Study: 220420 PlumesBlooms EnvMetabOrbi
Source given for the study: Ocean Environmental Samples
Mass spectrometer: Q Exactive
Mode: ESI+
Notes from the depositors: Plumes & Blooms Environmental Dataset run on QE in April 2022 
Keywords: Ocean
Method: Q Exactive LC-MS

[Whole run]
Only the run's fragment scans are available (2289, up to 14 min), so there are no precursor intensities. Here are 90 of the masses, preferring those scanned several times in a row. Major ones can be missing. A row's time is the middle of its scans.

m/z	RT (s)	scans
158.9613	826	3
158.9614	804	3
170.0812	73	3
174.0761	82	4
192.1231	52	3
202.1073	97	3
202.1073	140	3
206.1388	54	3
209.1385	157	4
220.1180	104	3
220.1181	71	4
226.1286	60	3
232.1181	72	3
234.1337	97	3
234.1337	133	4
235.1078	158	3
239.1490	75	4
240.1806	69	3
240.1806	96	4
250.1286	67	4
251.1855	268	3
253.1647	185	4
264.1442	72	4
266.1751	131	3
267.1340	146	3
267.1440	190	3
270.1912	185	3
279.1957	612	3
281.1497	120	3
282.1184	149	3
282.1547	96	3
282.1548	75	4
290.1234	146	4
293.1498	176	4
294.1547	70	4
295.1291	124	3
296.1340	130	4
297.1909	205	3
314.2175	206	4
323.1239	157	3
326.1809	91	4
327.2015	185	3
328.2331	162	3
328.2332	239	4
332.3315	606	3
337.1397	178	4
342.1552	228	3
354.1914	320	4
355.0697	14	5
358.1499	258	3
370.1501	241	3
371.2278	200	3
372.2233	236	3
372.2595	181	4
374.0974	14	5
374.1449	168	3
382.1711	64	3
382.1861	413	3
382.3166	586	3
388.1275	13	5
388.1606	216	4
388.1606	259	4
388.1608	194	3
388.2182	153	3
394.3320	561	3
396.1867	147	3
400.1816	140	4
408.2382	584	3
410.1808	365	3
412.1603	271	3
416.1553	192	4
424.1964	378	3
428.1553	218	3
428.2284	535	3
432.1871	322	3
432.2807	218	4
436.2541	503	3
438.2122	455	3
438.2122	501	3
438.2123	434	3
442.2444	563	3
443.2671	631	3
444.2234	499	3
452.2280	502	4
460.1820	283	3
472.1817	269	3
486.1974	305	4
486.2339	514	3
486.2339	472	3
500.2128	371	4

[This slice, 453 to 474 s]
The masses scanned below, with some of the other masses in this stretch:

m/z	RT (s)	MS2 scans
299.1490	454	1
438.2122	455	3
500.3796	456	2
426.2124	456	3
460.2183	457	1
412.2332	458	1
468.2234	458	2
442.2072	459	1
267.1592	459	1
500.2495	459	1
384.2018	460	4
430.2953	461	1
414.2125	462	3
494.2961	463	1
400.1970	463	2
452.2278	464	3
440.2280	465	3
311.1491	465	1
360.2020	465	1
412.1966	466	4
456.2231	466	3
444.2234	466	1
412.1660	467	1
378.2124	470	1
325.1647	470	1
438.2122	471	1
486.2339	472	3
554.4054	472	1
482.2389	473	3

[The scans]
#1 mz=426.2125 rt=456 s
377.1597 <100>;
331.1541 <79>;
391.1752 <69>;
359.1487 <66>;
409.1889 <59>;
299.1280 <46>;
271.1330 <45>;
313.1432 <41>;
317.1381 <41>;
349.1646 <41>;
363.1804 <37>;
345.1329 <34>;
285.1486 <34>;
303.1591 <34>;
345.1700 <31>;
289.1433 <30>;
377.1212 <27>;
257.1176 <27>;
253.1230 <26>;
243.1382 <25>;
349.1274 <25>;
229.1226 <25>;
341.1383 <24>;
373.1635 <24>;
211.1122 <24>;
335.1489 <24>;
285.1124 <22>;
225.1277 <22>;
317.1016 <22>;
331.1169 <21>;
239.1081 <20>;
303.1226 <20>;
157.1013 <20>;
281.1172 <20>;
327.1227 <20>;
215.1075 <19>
C21H32NO8+; most likely C21H28O8 as [M+NH4]+. No structure assigned. Estimated probability 0.97.
Peaks:
  391.1752 = C21H27O7+ (H2O + NH3 lost)
  377.1597 = C20H25O7+
  363.1804 = C20H27O6+ (CH5NO2 lost)
  359.1487 = C20H23O6+
  349.1646 = C19H25O6+ (C2H7NO2 lost)
  349.1274 = C18H21O7+
  345.1700 = C20H25O5+
  345.1329 = C19H21O6+
  341.1383 = C20H21O5+
  335.1489 = C18H23O6+ (C3H9NO2 lost)
  331.1541 = C19H23O5+
  331.1169 = C18H19O6+
  327.1227 = C19H19O5+
  317.1381 = C18H21O5+
  313.1432 = C19H21O4+
  303.1591 = C18H23O4+
  299.1280 = C18H19O4+
  289.1433 = C17H21O4+
  285.1486 = C18H21O3+
  281.1172 = C18H17O3+
  243.1382 = C16H19O2+
  229.1226 = C15H17O2+
  225.1277 = C16H17O+
  215.1075 = C14H15O2+
  211.1122 = C15H15O+
  157.1013 = C12H13+

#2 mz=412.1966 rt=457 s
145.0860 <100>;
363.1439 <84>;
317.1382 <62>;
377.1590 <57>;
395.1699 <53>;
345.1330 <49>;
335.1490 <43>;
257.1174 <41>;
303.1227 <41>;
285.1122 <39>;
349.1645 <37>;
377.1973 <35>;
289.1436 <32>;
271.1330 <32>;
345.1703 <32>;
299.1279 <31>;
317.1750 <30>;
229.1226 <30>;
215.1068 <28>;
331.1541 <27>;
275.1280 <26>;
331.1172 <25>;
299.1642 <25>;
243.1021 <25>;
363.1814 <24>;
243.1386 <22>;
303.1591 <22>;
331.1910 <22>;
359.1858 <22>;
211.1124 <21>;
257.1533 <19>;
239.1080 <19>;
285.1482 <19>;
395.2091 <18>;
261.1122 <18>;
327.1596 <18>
C20H30NO8+; most likely C20H26O8 as [M+NH4]+. No structure assigned. Estimated probability 0.99.
Peaks:
  395.1699 = C20H27O8+ (NH3 lost)
  377.1590 = C20H25O7+ (H2O + NH3 lost)
  363.1439 = C19H23O7+
  349.1645 = C19H25O6+ (CH5NO2 lost)
  345.1330 = C19H21O6+
  335.1490 = C18H23O6+ (C2H7NO2 lost)
  331.1541 = C19H23O5+
  331.1172 = C18H19O6+
  317.1750 = C19H25O4+ (CH5NO4 lost)
  317.1382 = C18H21O5+
  303.1591 = C18H23O4+
  303.1227 = C17H19O5+
  299.1642 = C19H23O3+
  299.1279 = C18H19O4+
  289.1436 = C17H21O4+
  285.1482 = C18H21O3+
  285.1122 = C17H17O4+
  275.1280 = C16H19O4+
  271.1330 = C17H19O3+
  261.1122 = C15H17O4+
  257.1533 = C17H21O2+
  243.1386 = C16H19O2+
  229.1226 = C15H17O2+
  215.1068 = C14H15O2+
  211.1124 = C15H15O+
  145.0860 = C7H13O3+

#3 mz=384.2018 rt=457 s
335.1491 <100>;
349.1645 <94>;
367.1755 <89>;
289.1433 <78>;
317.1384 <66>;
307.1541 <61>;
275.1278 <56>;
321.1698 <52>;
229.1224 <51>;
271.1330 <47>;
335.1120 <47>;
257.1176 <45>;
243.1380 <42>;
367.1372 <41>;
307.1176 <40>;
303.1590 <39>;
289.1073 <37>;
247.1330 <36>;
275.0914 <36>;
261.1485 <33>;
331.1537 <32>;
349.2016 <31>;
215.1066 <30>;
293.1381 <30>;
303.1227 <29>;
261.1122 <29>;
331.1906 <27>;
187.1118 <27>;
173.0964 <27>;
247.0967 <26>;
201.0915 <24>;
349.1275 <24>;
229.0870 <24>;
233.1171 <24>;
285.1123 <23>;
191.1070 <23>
C19H30NO7+; most likely C19H26O7 as [M+NH4]+. No structure assigned. Estimated probability 1.00.
Peaks:
  367.1755 = C19H27O7+ (NH3 lost)
  349.1645 = C19H25O6+ (H2O + NH3 lost)
  335.1491 = C18H23O6+
  331.1537 = C19H23O5+ (2 H2O + NH3 lost)
  321.1698 = C18H25O5+ (CH5NO2 lost)
  317.1384 = C18H21O5+
  307.1541 = C17H23O5+ (C2H7NO2 lost)
  307.1176 = C16H19O6+
  303.1590 = C18H23O4+
  303.1227 = C17H19O5+
  293.1381 = C16H21O5+ (C3H9NO2 lost)
  289.1433 = C17H21O4+
  289.1073 = C16H17O5+
  285.1123 = C17H17O4+
  275.1278 = C16H19O4+
  271.1330 = C17H19O3+
  261.1485 = C16H21O3+
  257.1176 = C16H17O3+
  247.1330 = C15H19O3+
  243.1380 = C16H19O2+
  233.1171 = C14H17O3+
  201.0915 = C13H13O2+
  191.1070 = C12H15O2+
  187.1118 = C13H15O+
  173.0964 = C12H13O+

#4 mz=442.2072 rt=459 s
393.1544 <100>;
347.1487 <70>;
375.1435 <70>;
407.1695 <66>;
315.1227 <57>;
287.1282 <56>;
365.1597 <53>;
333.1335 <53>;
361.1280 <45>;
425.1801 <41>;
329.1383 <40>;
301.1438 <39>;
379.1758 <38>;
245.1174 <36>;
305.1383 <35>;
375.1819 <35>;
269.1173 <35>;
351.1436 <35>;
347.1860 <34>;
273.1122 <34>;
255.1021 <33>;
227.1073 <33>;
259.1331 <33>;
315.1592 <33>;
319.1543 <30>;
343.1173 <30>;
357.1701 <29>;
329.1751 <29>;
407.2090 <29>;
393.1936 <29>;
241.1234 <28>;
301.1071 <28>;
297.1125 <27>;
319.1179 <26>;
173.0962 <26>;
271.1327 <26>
C21H32NO9+; most likely C21H28O9 as [M+NH4]+. No structure assigned. Estimated probability 0.95.
Peaks:
  425.1801 = C21H29O9+ (NH3 lost)
  407.1695 = C21H27O8+ (H2O + NH3 lost)
  393.1544 = C20H25O8+
  379.1758 = C20H27O7+ (CH5NO2 lost)
  375.1435 = C20H23O7+
  365.1597 = C19H25O7+ (C2H7NO2 lost)
  361.1280 = C19H21O7+
  351.1436 = C18H23O7+ (C3H9NO2 lost)
  347.1860 = C20H27O5+ (CH5NO4 lost)
  347.1487 = C19H23O6+
  343.1173 = C19H19O6+
  333.1335 = C18H21O6+
  329.1751 = C20H25O4+
  329.1383 = C19H21O5+
  319.1543 = C18H23O5+
  315.1592 = C19H23O4+
  315.1227 = C18H19O5+
  305.1383 = C17H21O5+
  301.1438 = C18H21O4+
  297.1125 = C18H17O4+
  259.1331 = C16H19O3+
  245.1174 = C15H17O3+
  241.1234 = C16H17O2+
  227.1073 = C15H15O2+
  173.0962 = C12H13O+

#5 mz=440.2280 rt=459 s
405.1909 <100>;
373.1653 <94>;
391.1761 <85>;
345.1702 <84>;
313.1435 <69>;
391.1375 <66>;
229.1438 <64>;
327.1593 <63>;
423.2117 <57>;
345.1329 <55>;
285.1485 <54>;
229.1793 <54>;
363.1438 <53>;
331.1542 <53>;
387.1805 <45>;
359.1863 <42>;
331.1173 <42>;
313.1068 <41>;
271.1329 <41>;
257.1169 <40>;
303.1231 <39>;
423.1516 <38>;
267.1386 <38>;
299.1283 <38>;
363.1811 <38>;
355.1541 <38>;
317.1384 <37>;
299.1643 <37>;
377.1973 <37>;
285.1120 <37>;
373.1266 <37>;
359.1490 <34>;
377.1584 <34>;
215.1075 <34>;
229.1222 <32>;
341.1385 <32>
C22H34NO8+; most likely C22H30O8 as [M+NH4]+. No structure assigned. Estimated probability 0.98.
Peaks:
  405.1909 = C22H29O7+ (H2O + NH3 lost)
  391.1761 = C21H27O7+
  387.1805 = C22H27O6+ (2 H2O + NH3 lost)
  377.1973 = C21H29O6+ (CH5NO2 lost)
  373.1653 = C21H25O6+
  363.1811 = C20H27O6+ (C2H7NO2 lost)
  363.1438 = C19H23O7+
  359.1863 = C21H27O5+
  359.1490 = C20H23O6+
  355.1541 = C21H23O5+
  345.1702 = C20H25O5+
  345.1329 = C19H21O6+
  341.1385 = C20H21O5+
  331.1542 = C19H23O5+
  327.1593 = C20H23O4+
  313.1435 = C19H21O4+
  299.1643 = C19H23O3+
  229.1793 = C13H25O3+
  229.1438 = C12H21O4+
  229.1222 = C15H17O2+
  215.1075 = C14H15O2+

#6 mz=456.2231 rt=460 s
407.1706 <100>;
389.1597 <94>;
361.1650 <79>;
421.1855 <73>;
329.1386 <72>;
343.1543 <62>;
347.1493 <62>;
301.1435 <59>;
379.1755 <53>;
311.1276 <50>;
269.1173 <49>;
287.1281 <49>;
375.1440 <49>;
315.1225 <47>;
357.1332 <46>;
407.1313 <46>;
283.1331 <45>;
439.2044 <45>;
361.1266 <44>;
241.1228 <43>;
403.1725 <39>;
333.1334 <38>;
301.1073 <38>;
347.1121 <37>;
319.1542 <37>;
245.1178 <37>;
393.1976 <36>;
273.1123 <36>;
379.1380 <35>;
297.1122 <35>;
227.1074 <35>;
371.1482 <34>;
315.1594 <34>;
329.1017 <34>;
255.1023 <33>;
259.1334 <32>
C22H34NO9+; most likely C22H30O9 as [M+NH4]+. No structure assigned. Estimated probability 0.99.
Peaks:
  421.1855 = C22H29O8+ (H2O + NH3 lost)
  407.1706 = C21H27O8+
  389.1597 = C21H25O7+
  379.1755 = C20H27O7+ (C2H7NO2 lost)
  379.1380 = C19H23O8+
  375.1440 = C20H23O7+
  371.1482 = C21H23O6+
  361.1650 = C20H25O6+
  357.1332 = C20H21O6+
  347.1493 = C19H23O6+
  343.1543 = C20H23O5+
  329.1386 = C19H21O5+
  319.1542 = C18H23O5+
  315.1594 = C19H23O4+
  311.1276 = C19H19O4+
  259.1334 = C16H19O3+
  245.1178 = C15H17O3+
  241.1228 = C16H17O2+
  227.1074 = C15H15O2+

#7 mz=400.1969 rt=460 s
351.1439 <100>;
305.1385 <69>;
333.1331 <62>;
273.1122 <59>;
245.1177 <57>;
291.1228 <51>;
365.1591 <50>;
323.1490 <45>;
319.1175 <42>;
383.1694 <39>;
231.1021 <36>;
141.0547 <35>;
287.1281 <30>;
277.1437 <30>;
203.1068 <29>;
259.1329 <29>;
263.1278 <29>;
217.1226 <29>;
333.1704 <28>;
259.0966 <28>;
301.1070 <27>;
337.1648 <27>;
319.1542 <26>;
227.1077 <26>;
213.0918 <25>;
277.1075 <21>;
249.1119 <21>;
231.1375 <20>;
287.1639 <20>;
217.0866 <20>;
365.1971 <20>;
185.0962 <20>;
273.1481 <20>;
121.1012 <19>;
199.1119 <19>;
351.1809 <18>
C19H30NO8+; most likely C19H26O8 as [M+NH4]+. No structure assigned. Estimated probability 0.98.
Peaks:
  383.1694 = C19H27O8+ (NH3 lost)
  365.1591 = C19H25O7+ (H2O + NH3 lost)
  351.1439 = C18H23O7+
  337.1648 = C18H25O6+ (CH5NO2 lost)
  333.1331 = C18H21O6+
  323.1490 = C17H23O6+ (C2H7NO2 lost)
  319.1542 = C18H23O5+
  319.1175 = C17H19O6+
  305.1385 = C17H21O5+
  301.1070 = C17H17O5+
  291.1228 = C16H19O5+
  287.1639 = C18H23O3+
  287.1281 = C17H19O4+
  277.1437 = C16H21O4+
  273.1481 = C17H21O3+
  273.1122 = C16H17O4+
  263.1278 = C15H19O4+
  259.1329 = C16H19O3+
  249.1119 = C14H17O4+
  231.1375 = C15H19O2+
  217.1226 = C14H17O2+
  217.0866 = C13H13O3+
  213.0918 = C14H13O2+
  203.1068 = C13H15O2+
  199.1119 = C14H15O+
  185.0962 = C13H13O+
  141.0547 = C7H9O3+
  121.1012 = C9H13+

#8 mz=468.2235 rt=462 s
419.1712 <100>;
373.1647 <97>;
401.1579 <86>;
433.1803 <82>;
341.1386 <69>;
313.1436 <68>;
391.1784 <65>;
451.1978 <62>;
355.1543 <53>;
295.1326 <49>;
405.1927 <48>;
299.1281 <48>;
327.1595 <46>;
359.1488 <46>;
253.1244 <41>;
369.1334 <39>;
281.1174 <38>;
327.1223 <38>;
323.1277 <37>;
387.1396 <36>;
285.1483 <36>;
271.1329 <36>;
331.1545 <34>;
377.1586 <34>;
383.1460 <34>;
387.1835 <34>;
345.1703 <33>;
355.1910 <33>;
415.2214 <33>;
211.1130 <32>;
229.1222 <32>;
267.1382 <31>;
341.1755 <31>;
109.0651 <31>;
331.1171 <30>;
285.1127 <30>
Ion formula C23H34NO9+; adduct and structure open. Estimated probability 1.00.
Peaks:
  451.1978 = C23H31O9+ (NH3 lost)
  419.1712 = C22H27O8+
  415.2214 = C20H33NO8+•
  377.1586 = C20H25O7+ (C3H9NO2 lost)
  373.1647 = C21H25O6+
  369.1334 = C21H21O6+
  359.1488 = C20H23O6+
  355.1910 = C22H27O4+
  355.1543 = C21H23O5+
  345.1703 = C20H25O5+
  341.1755 = C21H25O4+
  341.1386 = C20H21O5+
  331.1545 = C19H23O5+
  327.1595 = C20H23O4+
  323.1277 = C20H19O4+
  285.1483 = C18H21O3+
  271.1329 = C17H19O3+
  229.1222 = C15H17O2+
  109.0651 = C7H9O+

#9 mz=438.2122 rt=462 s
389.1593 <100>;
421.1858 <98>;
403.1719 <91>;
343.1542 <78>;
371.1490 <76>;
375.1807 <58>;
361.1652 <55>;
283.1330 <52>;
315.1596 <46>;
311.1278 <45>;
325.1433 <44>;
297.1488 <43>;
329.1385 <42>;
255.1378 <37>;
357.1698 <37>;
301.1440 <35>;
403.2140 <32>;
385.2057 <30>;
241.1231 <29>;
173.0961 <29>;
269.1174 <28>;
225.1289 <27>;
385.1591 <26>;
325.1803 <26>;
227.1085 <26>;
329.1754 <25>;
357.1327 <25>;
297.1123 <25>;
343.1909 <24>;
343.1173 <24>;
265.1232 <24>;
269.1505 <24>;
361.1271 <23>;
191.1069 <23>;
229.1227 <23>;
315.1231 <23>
C22H32NO8+; most likely C22H28O8 as [M+NH4]+. No structure assigned. Estimated probability 0.97. Likely class: Prenol lipids.
Peaks:
  421.1858 = C22H29O8+ (NH3 lost)
  389.1593 = C21H25O7+
  375.1807 = C21H27O6+ (CH5NO2 lost)
  371.1490 = C21H23O6+
  361.1652 = C20H25O6+ (C2H7NO2 lost)
  357.1698 = C21H25O5+
  357.1327 = C20H21O6+
  343.1909 = C21H27O4+ (CH5NO4 lost)
  343.1542 = C20H23O5+
  343.1173 = C19H19O6+
  329.1754 = C20H25O4+
  329.1385 = C19H21O5+
  325.1803 = C21H25O3+
  325.1433 = C20H21O4+
  315.1596 = C19H23O4+
  311.1278 = C19H19O4+
  301.1440 = C18H21O4+
  297.1488 = C19H21O3+
  255.1378 = C17H19O2+
  241.1231 = C16H17O2+
  229.1227 = C15H17O2+
  191.1069 = C12H15O2+
  173.0961 = C12H13O+

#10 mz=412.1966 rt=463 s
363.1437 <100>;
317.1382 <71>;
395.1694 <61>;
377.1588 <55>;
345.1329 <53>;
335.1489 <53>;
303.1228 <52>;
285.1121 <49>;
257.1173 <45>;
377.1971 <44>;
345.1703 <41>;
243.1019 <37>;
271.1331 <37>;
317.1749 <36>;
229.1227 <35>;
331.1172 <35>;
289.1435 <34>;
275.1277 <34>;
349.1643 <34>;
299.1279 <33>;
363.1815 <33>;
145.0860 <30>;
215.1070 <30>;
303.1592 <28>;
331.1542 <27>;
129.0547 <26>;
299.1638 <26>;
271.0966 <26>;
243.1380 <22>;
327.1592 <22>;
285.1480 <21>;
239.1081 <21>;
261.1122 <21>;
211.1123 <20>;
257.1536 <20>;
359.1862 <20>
C20H30NO8+; most likely C20H26O8 as [M+NH4]+. No structure assigned. Estimated probability 0.98.
Peaks:
  395.1694 = C20H27O8+ (NH3 lost)
  377.1588 = C20H25O7+ (H2O + NH3 lost)
  363.1437 = C19H23O7+
  349.1643 = C19H25O6+ (CH5NO2 lost)
  345.1329 = C19H21O6+
  335.1489 = C18H23O6+ (C2H7NO2 lost)
  331.1542 = C19H23O5+
  331.1172 = C18H19O6+
  317.1749 = C19H25O4+ (CH5NO4 lost)
  317.1382 = C18H21O5+
  303.1592 = C18H23O4+
  303.1228 = C17H19O5+
  299.1638 = C19H23O3+
  299.1279 = C18H19O4+
  289.1435 = C17H21O4+
  285.1480 = C18H21O3+
  285.1121 = C17H17O4+
  275.1277 = C16H19O4+
  271.1331 = C17H19O3+
  261.1122 = C15H17O4+
  257.1536 = C17H21O2+
  243.1380 = C16H19O2+
  229.1227 = C15H17O2+
  215.1070 = C14H15O2+
  211.1123 = C15H15O+
  145.0860 = C7H13O3+
  129.0547 = C6H9O3+

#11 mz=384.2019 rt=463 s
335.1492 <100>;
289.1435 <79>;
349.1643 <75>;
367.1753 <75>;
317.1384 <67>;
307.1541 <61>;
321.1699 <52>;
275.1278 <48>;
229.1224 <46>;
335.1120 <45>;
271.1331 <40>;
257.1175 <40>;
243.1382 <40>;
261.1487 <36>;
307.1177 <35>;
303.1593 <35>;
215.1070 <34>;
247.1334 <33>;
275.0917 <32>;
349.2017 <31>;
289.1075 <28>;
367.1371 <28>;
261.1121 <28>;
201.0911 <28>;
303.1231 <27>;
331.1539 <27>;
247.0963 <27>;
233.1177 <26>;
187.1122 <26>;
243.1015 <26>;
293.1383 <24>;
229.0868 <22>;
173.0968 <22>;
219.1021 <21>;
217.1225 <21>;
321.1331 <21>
C19H30NO7+; most likely C19H26O7 as [M+NH4]+. No structure assigned. Estimated probability 0.99.
Peaks:
  367.1753 = C19H27O7+ (NH3 lost)
  349.1643 = C19H25O6+ (H2O + NH3 lost)
  335.1492 = C18H23O6+
  331.1539 = C19H23O5+ (2 H2O + NH3 lost)
  321.1699 = C18H25O5+ (CH5NO2 lost)
  321.1331 = C17H21O6+
  317.1384 = C18H21O5+
  307.1541 = C17H23O5+ (C2H7NO2 lost)
  307.1177 = C16H19O6+
  303.1593 = C18H23O4+
  303.1231 = C17H19O5+
  293.1383 = C16H21O5+ (C3H9NO2 lost)
  289.1435 = C17H21O4+
  289.1075 = C16H17O5+
  275.1278 = C16H19O4+
  271.1331 = C17H19O3+
  261.1487 = C16H21O3+
  257.1175 = C16H17O3+
  247.1334 = C15H19O3+
  243.1382 = C16H19O2+
  233.1177 = C14H17O3+
  219.1021 = C13H15O3+
  217.1225 = C14H17O2+
  201.0911 = C13H13O2+
  187.1122 = C13H15O+
  173.0968 = C12H13O+

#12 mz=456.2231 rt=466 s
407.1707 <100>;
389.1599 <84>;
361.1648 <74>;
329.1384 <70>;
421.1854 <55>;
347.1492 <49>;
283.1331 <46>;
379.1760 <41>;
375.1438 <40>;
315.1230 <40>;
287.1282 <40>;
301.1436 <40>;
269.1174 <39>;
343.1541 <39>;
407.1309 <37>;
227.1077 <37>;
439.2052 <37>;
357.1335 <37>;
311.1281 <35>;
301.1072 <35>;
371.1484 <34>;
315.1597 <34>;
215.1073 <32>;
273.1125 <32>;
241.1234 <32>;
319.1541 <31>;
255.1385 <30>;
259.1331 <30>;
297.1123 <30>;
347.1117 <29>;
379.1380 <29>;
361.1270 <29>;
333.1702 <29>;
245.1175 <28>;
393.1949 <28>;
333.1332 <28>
C22H34NO9+; most likely C22H30O9 as [M+NH4]+. No structure assigned. Estimated probability 0.99.
Peaks:
  421.1854 = C22H29O8+ (H2O + NH3 lost)
  407.1707 = C21H27O8+
  389.1599 = C21H25O7+
  379.1760 = C20H27O7+ (C2H7NO2 lost)
  379.1380 = C19H23O8+
  375.1438 = C20H23O7+
  371.1484 = C21H23O6+
  361.1648 = C20H25O6+
  357.1335 = C20H21O6+
  347.1492 = C19H23O6+
  343.1541 = C20H23O5+
  333.1702 = C19H25O5+
  329.1384 = C19H21O5+
  319.1541 = C18H23O5+
  315.1597 = C19H23O4+
  311.1281 = C19H19O4+
  259.1331 = C16H19O3+
  245.1175 = C15H17O3+
  241.1234 = C16H17O2+
  227.1077 = C15H15O2+
  215.1073 = C14H15O2+

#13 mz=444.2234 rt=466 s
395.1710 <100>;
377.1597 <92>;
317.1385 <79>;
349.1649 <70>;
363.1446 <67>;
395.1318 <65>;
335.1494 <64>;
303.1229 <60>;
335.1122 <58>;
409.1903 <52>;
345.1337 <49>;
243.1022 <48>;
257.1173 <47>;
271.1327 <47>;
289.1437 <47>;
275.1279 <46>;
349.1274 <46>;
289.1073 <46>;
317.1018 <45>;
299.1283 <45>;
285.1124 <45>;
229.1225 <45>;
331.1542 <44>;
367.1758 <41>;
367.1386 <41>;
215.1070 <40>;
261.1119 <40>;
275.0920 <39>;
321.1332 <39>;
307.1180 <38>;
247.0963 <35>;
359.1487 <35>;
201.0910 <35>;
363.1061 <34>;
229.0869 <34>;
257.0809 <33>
C21H34NO9+; most likely C21H30O9 as [M+NH4]+. No structure assigned. Estimated probability 0.99.
Peaks:
  395.1710 = C20H27O8+
  377.1597 = C20H25O7+
  367.1758 = C19H27O7+ (C2H7NO2 lost)
  367.1386 = C18H23O8+
  363.1446 = C19H23O7+
  359.1487 = C20H23O6+
  349.1649 = C19H25O6+
  349.1274 = C18H21O7+
  345.1337 = C19H21O6+
  335.1494 = C18H23O6+
  331.1542 = C19H23O5+
  317.1385 = C18H21O5+
  299.1283 = C18H19O4+
  243.1022 = C15H15O3+
  229.1225 = C15H17O2+
  229.0869 = C14H13O3+
  215.1070 = C14H15O2+
  201.0910 = C13H13O2+

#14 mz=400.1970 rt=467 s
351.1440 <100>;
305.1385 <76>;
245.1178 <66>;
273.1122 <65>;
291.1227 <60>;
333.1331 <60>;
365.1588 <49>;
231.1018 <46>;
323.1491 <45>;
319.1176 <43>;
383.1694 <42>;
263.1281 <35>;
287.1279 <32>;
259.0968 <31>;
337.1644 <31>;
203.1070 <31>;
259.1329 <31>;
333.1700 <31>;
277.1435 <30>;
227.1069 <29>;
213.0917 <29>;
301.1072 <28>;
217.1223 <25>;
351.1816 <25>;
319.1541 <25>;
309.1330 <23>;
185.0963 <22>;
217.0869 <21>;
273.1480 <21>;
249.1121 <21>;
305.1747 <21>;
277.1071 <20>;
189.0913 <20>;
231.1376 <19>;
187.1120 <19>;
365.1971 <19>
C19H30NO8+; most likely C19H26O8 as [M+NH4]+. No structure assigned. Estimated probability 0.99.
Peaks:
  383.1694 = C19H27O8+ (NH3 lost)
  365.1588 = C19H25O7+ (H2O + NH3 lost)
  351.1440 = C18H23O7+
  337.1644 = C18H25O6+ (CH5NO2 lost)
  333.1331 = C18H21O6+
  323.1491 = C17H23O6+ (C2H7NO2 lost)
  319.1541 = C18H23O5+
  319.1176 = C17H19O6+
  309.1330 = C16H21O6+ (C3H9NO2 lost)
  305.1747 = C18H25O4+ (CH5NO4 lost)
  305.1385 = C17H21O5+
  301.1072 = C17H17O5+
  291.1227 = C16H19O5+
  287.1279 = C17H19O4+
  277.1435 = C16H21O4+
  273.1480 = C17H21O3+
  273.1122 = C16H17O4+
  263.1281 = C15H19O4+
  259.1329 = C16H19O3+
  249.1121 = C14H17O4+
  231.1376 = C15H19O2+
  217.1223 = C14H17O2+
  217.0869 = C13H13O3+
  213.0917 = C14H13O2+
  203.1070 = C13H15O2+
  189.0913 = C12H13O2+
  187.1120 = C13H15O+
  185.0963 = C13H13O+

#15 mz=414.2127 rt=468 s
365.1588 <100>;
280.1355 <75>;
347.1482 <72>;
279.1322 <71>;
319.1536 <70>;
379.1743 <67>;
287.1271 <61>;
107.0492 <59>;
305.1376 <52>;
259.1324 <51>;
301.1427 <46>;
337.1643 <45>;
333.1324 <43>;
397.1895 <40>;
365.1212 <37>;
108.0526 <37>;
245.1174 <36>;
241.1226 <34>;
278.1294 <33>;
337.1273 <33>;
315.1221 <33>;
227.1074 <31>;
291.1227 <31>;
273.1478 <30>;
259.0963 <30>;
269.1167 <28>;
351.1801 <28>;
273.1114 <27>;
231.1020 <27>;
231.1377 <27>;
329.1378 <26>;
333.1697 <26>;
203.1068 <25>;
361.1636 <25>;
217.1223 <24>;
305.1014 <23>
Ion formula C20H32NO8+; adduct and structure open. Estimated probability 0.98.
Peaks:
  379.1743 = C20H27O7+ (H2O + NH3 lost)
  365.1588 = C19H25O7+
  351.1801 = C19H27O6+ (CH5NO2 lost)
  347.1482 = C19H23O6+
  337.1643 = C18H25O6+ (C2H7NO2 lost)
  333.1697 = C19H25O5+
  329.1378 = C19H21O5+
  319.1536 = C18H23O5+
  315.1221 = C18H19O5+
  301.1427 = C18H21O4+
  287.1271 = C17H19O4+
  273.1478 = C17H21O3+
  269.1167 = C17H17O3+
  231.1377 = C15H19O2+
  227.1074 = C15H15O2+
  217.1223 = C14H17O2+
  203.1068 = C13H15O2+
  107.0492 = C7H7O+

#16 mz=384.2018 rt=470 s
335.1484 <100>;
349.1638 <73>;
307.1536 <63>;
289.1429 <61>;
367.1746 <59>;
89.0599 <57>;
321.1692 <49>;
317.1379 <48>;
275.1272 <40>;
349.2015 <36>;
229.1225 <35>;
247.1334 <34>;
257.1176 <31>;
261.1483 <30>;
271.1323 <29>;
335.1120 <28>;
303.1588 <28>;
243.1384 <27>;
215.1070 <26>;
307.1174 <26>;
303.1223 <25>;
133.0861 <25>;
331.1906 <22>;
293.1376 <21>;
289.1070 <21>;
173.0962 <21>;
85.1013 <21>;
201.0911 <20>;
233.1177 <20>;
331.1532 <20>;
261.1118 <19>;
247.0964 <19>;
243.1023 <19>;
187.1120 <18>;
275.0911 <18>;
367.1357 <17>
C19H30NO7+; most likely C19H26O7 as [M+NH4]+. No structure assigned. Estimated probability 0.97.
Peaks:
  367.1746 = C19H27O7+ (NH3 lost)
  349.1638 = C19H25O6+ (H2O + NH3 lost)
  335.1484 = C18H23O6+
  321.1692 = C18H25O5+ (CH5NO2 lost)
  317.1379 = C18H21O5+
  307.1536 = C17H23O5+ (C2H7NO2 lost)
  307.1174 = C16H19O6+
  303.1588 = C18H23O4+
  303.1223 = C17H19O5+
  293.1376 = C16H21O5+ (C3H9NO2 lost)
  289.1429 = C17H21O4+
  289.1070 = C16H17O5+
  275.1272 = C16H19O4+
  271.1323 = C17H19O3+
  261.1483 = C16H21O3+
  257.1176 = C16H17O3+
  247.1334 = C15H19O3+
  243.1384 = C16H19O2+
  233.1177 = C14H17O3+
  201.0911 = C13H13O2+
  187.1120 = C13H15O+
  173.0962 = C12H13O+
  133.0861 = C6H13O3+
  89.0599 = C4H9O2+
  85.1013 = C6H13+

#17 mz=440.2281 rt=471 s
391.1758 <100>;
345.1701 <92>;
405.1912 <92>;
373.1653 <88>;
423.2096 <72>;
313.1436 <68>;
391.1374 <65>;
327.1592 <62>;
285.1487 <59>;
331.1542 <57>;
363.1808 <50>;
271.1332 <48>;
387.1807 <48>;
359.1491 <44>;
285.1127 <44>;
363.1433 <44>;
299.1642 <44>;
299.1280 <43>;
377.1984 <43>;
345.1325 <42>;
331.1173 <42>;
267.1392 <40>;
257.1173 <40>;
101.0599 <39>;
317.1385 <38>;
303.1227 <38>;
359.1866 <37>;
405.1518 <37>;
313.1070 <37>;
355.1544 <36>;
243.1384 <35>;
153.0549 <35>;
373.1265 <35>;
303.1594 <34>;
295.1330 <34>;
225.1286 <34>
C22H34NO8+; most likely C22H30O8 as [M+NH4]+. No structure assigned. Estimated probability 0.99.
Peaks:
  405.1912 = C22H29O7+ (H2O + NH3 lost)
  391.1758 = C21H27O7+
  387.1807 = C22H27O6+ (2 H2O + NH3 lost)
  373.1653 = C21H25O6+
  363.1808 = C20H27O6+ (C2H7NO2 lost)
  363.1433 = C19H23O7+
  359.1866 = C21H27O5+
  359.1491 = C20H23O6+
  355.1544 = C21H23O5+
  345.1701 = C20H25O5+
  345.1325 = C19H21O6+
  331.1542 = C19H23O5+
  327.1592 = C20H23O4+
  313.1436 = C19H21O4+
  303.1594 = C18H23O4+
  299.1642 = C19H23O3+
  295.1330 = C19H19O3+
  243.1384 = C16H19O2+
  225.1286 = C16H17O+
  153.0549 = C8H9O3+
  101.0599 = C5H9O2+

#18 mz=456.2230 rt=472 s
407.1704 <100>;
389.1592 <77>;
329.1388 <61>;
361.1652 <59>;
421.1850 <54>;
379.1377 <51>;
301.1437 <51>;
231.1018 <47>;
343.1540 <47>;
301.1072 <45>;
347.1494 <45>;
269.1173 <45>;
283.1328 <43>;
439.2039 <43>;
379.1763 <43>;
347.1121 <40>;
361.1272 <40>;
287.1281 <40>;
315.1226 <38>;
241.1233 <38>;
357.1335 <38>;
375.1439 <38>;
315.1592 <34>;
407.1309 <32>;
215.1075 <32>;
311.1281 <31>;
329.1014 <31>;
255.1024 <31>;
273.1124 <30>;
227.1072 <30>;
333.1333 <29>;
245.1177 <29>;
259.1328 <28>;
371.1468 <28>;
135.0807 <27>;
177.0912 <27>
C22H34NO9+; most likely C22H30O9 as [M+NH4]+. No structure assigned. Estimated probability 0.98.
Peaks:
  421.1850 = C22H29O8+ (H2O + NH3 lost)
  407.1704 = C21H27O8+
  389.1592 = C21H25O7+
  379.1763 = C20H27O7+ (C2H7NO2 lost)
  375.1439 = C20H23O7+
  361.1652 = C20H25O6+
  357.1335 = C20H21O6+
  347.1494 = C19H23O6+
  343.1540 = C20H23O5+
  329.1388 = C19H21O5+
  315.1592 = C19H23O4+
  311.1281 = C19H19O4+
  259.1328 = C16H19O3+
  245.1177 = C15H17O3+
  241.1233 = C16H17O2+
  231.1018 = C14H15O3+
  227.1072 = C15H15O2+
  215.1075 = C14H15O2+
  177.0912 = C11H13O2+
  135.0807 = C9H11O+

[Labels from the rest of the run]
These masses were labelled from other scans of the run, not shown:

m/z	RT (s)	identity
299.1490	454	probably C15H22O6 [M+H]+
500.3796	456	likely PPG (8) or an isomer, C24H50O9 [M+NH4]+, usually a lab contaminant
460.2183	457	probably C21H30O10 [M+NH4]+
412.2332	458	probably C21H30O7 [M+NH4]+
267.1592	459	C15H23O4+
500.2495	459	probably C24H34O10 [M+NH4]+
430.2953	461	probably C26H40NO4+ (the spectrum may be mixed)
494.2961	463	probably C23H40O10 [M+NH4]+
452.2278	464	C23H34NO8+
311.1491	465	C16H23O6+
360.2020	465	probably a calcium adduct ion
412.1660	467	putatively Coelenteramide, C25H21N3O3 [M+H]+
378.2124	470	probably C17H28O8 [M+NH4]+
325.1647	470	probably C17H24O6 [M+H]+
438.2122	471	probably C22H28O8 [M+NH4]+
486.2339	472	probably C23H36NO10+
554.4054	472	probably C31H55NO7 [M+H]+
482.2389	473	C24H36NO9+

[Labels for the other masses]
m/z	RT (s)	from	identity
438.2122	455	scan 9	probably C22H28O8 [M+NH4]+
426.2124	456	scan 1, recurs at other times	probably C21H28O8 [M+NH4]+ (perhaps background, or a peak's tail)
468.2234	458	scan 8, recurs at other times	C23H34NO9+ (perhaps background, or a peak's tail)
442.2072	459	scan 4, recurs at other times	probably C21H28O9 [M+NH4]+ (perhaps background, or a peak's tail)
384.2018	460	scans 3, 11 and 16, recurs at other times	probably C19H26O7 [M+NH4]+ (perhaps background, or a peak's tail)
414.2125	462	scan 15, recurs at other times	C20H32NO8+ (perhaps background, or a peak's tail)
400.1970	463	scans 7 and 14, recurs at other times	probably C19H26O8 [M+NH4]+ (perhaps background, or a peak's tail)
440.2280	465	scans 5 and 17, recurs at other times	probably C22H30O8 [M+NH4]+ (perhaps background, or a peak's tail)
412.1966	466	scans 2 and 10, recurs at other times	probably C20H26O8 [M+NH4]+ (perhaps background, or a peak's tail)
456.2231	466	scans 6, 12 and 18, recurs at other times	probably C22H30O9 [M+NH4]+ (perhaps background, or a peak's tail)
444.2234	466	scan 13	probably C21H30O9 [M+NH4]+